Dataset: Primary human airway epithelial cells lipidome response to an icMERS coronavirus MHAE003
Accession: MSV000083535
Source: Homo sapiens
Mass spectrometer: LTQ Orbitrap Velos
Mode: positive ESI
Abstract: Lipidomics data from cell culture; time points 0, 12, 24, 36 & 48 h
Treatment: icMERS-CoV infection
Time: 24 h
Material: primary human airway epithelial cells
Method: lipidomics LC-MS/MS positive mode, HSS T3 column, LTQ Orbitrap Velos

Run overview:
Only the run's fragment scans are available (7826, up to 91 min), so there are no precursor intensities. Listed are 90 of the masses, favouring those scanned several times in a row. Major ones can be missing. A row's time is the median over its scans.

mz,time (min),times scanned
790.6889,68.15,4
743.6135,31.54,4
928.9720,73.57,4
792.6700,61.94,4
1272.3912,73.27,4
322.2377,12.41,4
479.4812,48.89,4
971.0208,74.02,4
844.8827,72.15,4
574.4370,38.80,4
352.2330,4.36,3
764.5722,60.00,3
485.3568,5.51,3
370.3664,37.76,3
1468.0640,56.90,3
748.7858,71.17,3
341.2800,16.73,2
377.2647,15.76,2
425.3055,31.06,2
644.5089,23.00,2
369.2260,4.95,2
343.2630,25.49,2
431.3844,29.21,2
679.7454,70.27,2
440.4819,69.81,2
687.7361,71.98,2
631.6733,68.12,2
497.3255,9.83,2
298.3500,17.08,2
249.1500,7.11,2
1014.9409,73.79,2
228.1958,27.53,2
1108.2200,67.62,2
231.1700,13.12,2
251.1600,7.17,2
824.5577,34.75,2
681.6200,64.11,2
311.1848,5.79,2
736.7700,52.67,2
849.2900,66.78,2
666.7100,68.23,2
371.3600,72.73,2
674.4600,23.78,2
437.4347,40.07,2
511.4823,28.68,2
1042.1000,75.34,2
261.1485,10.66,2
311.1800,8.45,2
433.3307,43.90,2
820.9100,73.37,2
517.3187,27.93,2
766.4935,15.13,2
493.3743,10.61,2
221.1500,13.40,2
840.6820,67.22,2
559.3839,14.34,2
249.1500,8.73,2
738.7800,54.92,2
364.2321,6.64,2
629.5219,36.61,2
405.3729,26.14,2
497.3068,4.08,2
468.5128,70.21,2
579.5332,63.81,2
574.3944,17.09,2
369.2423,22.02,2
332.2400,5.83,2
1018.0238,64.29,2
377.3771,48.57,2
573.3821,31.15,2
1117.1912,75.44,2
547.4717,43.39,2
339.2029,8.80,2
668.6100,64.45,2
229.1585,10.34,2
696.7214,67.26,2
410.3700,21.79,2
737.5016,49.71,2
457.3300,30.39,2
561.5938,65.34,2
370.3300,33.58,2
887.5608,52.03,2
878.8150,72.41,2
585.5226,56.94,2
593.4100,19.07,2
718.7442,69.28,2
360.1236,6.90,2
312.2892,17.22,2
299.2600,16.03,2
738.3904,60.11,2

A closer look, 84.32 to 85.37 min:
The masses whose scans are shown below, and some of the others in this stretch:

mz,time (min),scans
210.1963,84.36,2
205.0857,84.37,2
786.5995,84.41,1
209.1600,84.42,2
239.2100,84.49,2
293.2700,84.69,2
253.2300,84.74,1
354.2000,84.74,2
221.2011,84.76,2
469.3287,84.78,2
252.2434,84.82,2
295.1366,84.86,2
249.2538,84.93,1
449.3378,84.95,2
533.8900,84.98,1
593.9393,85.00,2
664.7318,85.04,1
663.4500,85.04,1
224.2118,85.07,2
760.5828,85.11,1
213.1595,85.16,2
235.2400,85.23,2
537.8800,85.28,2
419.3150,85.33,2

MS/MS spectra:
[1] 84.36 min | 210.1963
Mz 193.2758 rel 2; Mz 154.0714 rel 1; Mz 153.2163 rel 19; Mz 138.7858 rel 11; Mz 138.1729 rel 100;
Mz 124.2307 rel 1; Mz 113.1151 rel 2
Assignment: The ion is C12H24N3+. This scan alone may not settle the call. Much of the strong signal is not assigned to this ion.

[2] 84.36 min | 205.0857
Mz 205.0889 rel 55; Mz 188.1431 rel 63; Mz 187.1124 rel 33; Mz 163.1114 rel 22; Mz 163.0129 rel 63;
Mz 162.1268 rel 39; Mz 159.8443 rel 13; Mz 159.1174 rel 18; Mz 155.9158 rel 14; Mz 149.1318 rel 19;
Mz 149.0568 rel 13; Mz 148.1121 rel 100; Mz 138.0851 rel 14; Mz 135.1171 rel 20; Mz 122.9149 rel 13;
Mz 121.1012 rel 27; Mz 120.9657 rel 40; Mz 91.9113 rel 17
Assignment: Unassigned.

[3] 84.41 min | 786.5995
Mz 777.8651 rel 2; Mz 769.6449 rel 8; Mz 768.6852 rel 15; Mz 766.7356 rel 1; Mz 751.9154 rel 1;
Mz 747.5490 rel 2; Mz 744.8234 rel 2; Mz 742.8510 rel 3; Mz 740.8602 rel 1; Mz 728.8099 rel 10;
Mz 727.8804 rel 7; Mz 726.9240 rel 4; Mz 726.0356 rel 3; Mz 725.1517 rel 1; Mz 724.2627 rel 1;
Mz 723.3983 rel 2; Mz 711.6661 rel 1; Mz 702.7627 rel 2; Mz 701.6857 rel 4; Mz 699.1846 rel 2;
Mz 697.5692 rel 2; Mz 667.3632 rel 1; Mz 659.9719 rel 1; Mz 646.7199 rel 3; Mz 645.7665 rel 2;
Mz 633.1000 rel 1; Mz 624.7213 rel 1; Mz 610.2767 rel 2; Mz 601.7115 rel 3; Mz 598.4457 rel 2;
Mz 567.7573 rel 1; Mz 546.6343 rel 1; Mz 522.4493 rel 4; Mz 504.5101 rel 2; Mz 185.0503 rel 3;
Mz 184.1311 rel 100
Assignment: Ion formula probably C44H85NO8P+. Much of the strong signal is not assigned to this ion.

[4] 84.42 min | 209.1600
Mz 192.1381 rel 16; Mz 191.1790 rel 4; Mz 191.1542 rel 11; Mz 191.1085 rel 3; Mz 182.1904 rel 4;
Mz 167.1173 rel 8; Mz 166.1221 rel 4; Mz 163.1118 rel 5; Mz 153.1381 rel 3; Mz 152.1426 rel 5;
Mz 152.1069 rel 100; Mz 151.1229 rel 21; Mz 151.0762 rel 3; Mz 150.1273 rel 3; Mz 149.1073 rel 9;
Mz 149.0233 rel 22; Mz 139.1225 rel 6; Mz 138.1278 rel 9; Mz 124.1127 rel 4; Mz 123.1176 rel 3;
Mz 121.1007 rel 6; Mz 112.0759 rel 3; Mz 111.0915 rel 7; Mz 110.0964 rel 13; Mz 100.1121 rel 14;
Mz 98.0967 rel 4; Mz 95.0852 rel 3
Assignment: Not annotated.

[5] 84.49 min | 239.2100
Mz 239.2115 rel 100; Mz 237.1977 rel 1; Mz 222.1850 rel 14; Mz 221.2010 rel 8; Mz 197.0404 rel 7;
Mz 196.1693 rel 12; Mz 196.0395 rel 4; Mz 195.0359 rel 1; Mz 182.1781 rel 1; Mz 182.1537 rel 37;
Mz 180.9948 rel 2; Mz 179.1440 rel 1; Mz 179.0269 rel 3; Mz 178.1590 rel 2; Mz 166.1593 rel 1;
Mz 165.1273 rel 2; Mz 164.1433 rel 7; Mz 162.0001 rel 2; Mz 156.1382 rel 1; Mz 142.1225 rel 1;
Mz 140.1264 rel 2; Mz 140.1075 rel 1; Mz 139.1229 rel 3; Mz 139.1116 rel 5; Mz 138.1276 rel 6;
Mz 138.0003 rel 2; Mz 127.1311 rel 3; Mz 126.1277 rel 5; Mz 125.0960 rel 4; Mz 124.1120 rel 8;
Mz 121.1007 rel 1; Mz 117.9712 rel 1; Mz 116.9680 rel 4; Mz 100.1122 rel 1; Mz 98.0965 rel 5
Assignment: Likely formula C14H26N2O ([M+H]+, ion C14H27N2O+). Estimated probability 0.71.
Assigned peaks: 239.2115 C14H27N2O+ precursor; 222.1850 C14H24NO+ (loss of NH3); 221.2010 C14H25N2+ (loss of H2O); 196.1693 C12H22NO+ (loss of C2H5N); 182.1537 C11H20NO+ (loss of C3H7N); 178.1590 C12H20N+ (loss of C2H7NO); 165.1273 C11H17O+ (loss of C3H10N2); 164.1433 C11H18N+ (loss of C3H9NO); 139.1229 C8H15N2+; 139.1116 C9H15O+; 138.1276 C9H16N+; 126.1277 C8H16N+; 125.0960 C8H13O+; 124.1120 C8H14N+; 98.0965 C6H12N+

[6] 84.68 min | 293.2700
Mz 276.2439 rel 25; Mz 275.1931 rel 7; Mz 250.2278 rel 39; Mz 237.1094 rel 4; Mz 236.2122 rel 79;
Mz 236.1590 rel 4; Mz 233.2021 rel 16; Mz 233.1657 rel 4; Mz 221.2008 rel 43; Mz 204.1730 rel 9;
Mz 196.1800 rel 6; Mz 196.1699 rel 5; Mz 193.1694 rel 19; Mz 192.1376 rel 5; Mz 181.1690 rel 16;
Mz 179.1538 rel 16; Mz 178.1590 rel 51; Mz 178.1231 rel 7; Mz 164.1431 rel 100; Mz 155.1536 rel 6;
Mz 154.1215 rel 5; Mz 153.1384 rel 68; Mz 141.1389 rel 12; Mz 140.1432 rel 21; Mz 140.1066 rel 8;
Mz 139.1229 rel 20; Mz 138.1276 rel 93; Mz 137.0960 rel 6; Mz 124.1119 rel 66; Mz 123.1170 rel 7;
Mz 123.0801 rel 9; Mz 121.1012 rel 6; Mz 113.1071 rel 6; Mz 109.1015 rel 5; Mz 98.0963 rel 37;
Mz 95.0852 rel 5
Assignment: Likely formula C17H32N4 ([M+H]+, ion C17H33N4+). Estimated probability 0.94.
Assigned peaks: 276.2439 C17H30N3+ (loss of NH3); 250.2278 C15H28N3+ (loss of C2H5N); 236.2122 C14H26N3+ (loss of C3H7N); 233.2021 C15H25N2+ (loss of C2H8N2); 221.2008 C14H25N2+ (loss of C3H8N2); 196.1800 C11H22N3+ (loss of C6H11N); 193.1694 C12H21N2+; 181.1690 C11H21N2+; 179.1538 C11H19N2+; 178.1590 C12H20N+; 164.1431 C11H18N+; 155.1536 C9H19N2+; 153.1384 C9H17N2+; 141.1389 C8H17N2+; 140.1432 C9H18N+; 139.1229 C8H15N2+; 138.1276 C9H16N+; 124.1119 C8H14N+; 123.1170 C9H15+; 121.1012 C9H13+; 113.1071 C6H13N2+; 109.1015 C8H13+; 98.0963 C6H12N+; 95.0852 C7H11+

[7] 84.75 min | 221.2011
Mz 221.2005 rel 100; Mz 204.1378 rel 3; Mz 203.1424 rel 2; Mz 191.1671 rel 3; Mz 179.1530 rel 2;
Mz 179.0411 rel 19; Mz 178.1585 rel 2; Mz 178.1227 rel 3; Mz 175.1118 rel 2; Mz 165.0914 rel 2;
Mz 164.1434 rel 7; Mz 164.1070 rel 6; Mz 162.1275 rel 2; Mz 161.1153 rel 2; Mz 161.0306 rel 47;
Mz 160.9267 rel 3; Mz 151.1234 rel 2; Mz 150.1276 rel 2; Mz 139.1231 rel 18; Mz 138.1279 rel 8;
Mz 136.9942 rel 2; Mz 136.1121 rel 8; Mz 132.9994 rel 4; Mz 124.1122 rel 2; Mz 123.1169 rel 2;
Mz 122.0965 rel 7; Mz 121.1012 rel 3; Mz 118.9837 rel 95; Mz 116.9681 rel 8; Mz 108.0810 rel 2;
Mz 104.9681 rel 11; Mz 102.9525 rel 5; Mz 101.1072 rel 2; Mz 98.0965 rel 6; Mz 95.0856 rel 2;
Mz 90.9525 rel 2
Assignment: Ion formula probably C14H25N2+. Another ion of the same compound would help confirm this.

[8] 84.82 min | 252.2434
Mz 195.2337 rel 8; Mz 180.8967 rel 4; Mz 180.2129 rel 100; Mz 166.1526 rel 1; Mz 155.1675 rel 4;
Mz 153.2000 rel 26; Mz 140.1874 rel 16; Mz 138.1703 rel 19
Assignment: The ion is C15H30N3+. This scan alone may not settle the call. Much of the strong signal is not assigned to this ion.

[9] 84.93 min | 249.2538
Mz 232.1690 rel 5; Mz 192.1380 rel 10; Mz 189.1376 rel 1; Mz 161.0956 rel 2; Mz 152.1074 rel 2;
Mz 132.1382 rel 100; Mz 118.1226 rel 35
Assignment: Low-mass fragments fit 132.1382 C7H18NO+, 118.1226 C6H16NO+.

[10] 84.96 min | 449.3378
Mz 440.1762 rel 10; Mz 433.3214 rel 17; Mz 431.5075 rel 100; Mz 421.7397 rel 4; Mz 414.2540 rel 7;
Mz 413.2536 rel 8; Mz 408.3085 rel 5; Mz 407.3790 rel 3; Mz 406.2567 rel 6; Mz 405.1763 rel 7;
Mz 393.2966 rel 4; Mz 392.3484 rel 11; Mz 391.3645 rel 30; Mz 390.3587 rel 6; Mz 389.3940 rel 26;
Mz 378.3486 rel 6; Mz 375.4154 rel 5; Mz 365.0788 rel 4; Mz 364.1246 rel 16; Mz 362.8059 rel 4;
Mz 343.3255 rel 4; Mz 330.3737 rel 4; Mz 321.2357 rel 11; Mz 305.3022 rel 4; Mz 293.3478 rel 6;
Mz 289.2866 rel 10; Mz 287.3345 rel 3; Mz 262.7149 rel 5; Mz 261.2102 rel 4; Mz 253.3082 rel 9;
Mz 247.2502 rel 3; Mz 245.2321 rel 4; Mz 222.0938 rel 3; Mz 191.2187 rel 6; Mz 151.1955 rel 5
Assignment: Ion formula probably C26H45N2O4+. This scan alone may not settle the call. Much of the strong signal is not assigned to this ion.

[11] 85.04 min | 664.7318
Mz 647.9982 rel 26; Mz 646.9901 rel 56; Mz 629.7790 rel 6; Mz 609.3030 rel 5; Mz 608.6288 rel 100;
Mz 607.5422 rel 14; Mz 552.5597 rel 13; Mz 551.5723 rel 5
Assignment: Reads as inorganic or metal-containing ion. This scan alone may not settle the call. Estimated probability 0.76.

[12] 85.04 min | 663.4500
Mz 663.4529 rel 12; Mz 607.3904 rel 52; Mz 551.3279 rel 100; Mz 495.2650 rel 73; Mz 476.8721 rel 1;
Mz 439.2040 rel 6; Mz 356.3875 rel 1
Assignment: Likely Tris(2,4-di-tert-butylphenyl)phosphate, CC(C)(C)c1ccc(OP(=O)(Oc2ccc(C(C)(C)C)cc2C(C)(C)C)Oc2ccc(C(C)(C)C)cc2C(C)(C)C)c(C(C)(C)C)c1 (C42H63O4P, [M+H]+). Estimated probability 0.80. Class: Organic phosphoric acids and derivatives.
Chance of each structure for C42H63O4P [M+H]+: 0.80 Tris(2,4-di-tert-butylphenyl)phosphate, CC(C)(C)c1ccc(OP(=O)(Oc2ccc(C(C)(C)C)cc2C(C)(C)C)Oc2ccc(C(C)(C)C)cc2C(C)(C)C)c(C(C)(C)C)c1; 0.04 tris(3,5-ditert-butylphenyl) phosphate, CC(C)(C)c1cc(OP(=O)(Oc2cc(C(C)(C)C)cc(C(C)(C)C)c2)Oc2cc(C(C)(C)C)cc(C(C)(C)C)c2)cc(C(C)(C)C)c1; 0.16 something else
Assigned peaks: 663.4529 C42H64O4P+ precursor; 607.3904 C38H56O4P+ (loss of C4H8); 551.3279 C34H48O4P+; 495.2650 C30H40O4P+; 439.2040 C26H32O4P+

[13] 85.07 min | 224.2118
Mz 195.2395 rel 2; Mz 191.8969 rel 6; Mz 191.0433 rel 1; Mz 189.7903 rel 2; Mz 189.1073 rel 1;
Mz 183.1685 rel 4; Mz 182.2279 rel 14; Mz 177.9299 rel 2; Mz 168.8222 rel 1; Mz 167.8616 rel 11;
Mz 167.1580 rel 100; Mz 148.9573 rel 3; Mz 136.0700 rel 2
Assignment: The ion is C13H26N3+. This scan alone may not settle the call. Much of the strong signal is not assigned to this ion.

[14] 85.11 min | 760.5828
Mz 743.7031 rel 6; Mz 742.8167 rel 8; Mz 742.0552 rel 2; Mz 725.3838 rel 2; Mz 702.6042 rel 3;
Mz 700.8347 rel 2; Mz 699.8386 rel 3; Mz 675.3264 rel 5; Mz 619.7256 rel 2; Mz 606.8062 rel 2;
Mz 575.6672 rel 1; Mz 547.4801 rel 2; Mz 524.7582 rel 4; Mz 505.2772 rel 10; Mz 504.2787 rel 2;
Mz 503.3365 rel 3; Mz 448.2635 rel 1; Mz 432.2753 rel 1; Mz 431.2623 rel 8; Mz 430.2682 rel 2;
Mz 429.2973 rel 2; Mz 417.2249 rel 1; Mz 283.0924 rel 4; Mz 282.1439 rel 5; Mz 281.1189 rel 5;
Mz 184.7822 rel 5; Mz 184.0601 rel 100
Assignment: Ion formula probably C42H83NO8P+. Estimated probability 0.83. Class: Glycerophospholipids.
Assigned peaks: 281.1189 C18H17O3+; 184.0601 C8H10NO4+

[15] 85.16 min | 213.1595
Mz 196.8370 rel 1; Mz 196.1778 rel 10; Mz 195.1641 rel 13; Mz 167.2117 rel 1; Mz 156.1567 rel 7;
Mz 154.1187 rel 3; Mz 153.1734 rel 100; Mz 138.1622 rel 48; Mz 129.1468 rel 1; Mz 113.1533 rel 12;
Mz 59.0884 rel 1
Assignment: The ion is C11H21N2O2+. This scan alone may not settle the call. Much of the strong signal is not assigned to this ion.

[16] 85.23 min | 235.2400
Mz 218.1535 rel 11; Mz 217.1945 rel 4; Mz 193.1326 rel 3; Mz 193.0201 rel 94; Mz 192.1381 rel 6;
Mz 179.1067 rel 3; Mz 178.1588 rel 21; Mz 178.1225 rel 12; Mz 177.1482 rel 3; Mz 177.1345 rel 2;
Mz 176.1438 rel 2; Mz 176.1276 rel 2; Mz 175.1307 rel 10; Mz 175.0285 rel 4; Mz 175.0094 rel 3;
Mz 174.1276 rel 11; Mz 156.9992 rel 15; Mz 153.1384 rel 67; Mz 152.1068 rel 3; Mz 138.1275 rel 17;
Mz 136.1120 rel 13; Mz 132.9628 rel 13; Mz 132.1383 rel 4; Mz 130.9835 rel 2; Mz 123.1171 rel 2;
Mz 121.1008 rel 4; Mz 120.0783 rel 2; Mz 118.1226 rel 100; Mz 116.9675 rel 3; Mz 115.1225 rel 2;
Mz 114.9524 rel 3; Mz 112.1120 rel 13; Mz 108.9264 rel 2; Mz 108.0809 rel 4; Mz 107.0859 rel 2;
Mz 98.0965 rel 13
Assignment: The ion at 118.1226 would be the monomer if this is a proton-bound dimer. Low-mass fragments fit 118.1226 C6H16NO+.

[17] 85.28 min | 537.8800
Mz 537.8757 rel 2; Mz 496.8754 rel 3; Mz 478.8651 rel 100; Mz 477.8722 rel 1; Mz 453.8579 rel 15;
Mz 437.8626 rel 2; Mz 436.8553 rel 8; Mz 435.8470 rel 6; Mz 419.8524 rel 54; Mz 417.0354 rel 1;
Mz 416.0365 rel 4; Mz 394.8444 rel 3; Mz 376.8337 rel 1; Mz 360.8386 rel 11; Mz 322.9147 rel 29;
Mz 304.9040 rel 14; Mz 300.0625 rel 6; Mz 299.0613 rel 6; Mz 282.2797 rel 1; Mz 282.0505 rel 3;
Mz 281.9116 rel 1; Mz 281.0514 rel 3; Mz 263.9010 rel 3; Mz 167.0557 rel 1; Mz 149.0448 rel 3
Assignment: Reads as inorganic or metal-containing ion. Estimated probability 0.80.

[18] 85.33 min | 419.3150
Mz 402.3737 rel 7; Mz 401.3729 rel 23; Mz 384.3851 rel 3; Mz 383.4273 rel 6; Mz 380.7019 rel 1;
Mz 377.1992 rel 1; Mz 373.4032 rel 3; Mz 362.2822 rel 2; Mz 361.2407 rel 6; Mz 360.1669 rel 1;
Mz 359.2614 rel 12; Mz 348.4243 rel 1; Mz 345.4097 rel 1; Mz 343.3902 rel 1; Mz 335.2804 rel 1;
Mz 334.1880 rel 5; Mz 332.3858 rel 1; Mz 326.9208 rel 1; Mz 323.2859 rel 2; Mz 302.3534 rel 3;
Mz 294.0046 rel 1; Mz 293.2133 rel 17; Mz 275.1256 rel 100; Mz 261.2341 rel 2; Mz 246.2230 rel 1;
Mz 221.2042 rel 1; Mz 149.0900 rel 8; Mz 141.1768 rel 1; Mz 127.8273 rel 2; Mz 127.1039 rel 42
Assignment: Ion formula probably C26H43O4+. This scan alone may not settle the call. Much of the strong signal is not assigned to this ion.

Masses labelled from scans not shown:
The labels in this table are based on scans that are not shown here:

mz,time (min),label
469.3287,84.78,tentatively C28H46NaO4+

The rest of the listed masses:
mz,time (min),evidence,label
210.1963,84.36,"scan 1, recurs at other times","probably C12H24N3+ (the spectrum may be mixed) (perhaps background, or a peak's tail)"
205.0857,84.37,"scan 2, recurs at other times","not assigned (perhaps background, or a peak's tail)"
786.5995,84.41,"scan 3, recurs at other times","tentatively C44H85NO8P+ (the spectrum may be mixed) (perhaps background, or a peak's tail)"
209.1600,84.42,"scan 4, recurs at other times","not assigned (perhaps background, or a peak's tail)"
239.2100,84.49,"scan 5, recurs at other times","probably C14H26N2O [M+H]+ (perhaps background, or a peak's tail)"
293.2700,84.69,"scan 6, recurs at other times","probably C17H32N4 [M+H]+ (perhaps background, or a peak's tail)"
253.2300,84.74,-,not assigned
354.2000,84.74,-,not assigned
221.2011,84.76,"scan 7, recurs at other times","tentatively C14H25N2+ (perhaps background, or a peak's tail)"
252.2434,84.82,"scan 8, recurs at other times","probably C15H30N3+ (the spectrum may be mixed) (perhaps background, or a peak's tail)"
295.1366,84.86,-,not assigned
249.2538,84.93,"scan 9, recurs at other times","not assigned (perhaps background, or a peak's tail)"
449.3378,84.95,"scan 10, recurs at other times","tentatively C26H45N2O4+ (the spectrum may be mixed) (perhaps background, or a peak's tail)"
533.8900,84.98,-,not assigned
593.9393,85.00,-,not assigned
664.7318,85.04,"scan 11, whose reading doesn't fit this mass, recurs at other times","not assigned (perhaps background, or a peak's tail)"
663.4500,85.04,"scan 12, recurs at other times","likely Tris(2,4-di-tert-butylphenyl)phosphate, C42H63O4P [M+H]+, usually a lab contaminant (perhaps background, or a peak's tail)"
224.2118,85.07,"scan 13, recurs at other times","probably C13H26N3+ (the spectrum may be mixed) (perhaps background, or a peak's tail)"
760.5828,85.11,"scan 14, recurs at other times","tentatively C42H83NO8P+ (perhaps background, or a peak's tail)"
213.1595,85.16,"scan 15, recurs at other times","probably C11H21N2O2+ (the spectrum may be mixed) (perhaps background, or a peak's tail)"
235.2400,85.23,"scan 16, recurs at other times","not assigned (perhaps background, or a peak's tail)"
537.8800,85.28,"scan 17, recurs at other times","probably an inorganic or metal-containing ion (perhaps background, or a peak's tail)"
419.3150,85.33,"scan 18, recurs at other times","tentatively C26H43O4+ (the spectrum may be mixed) (perhaps background, or a peak's tail)"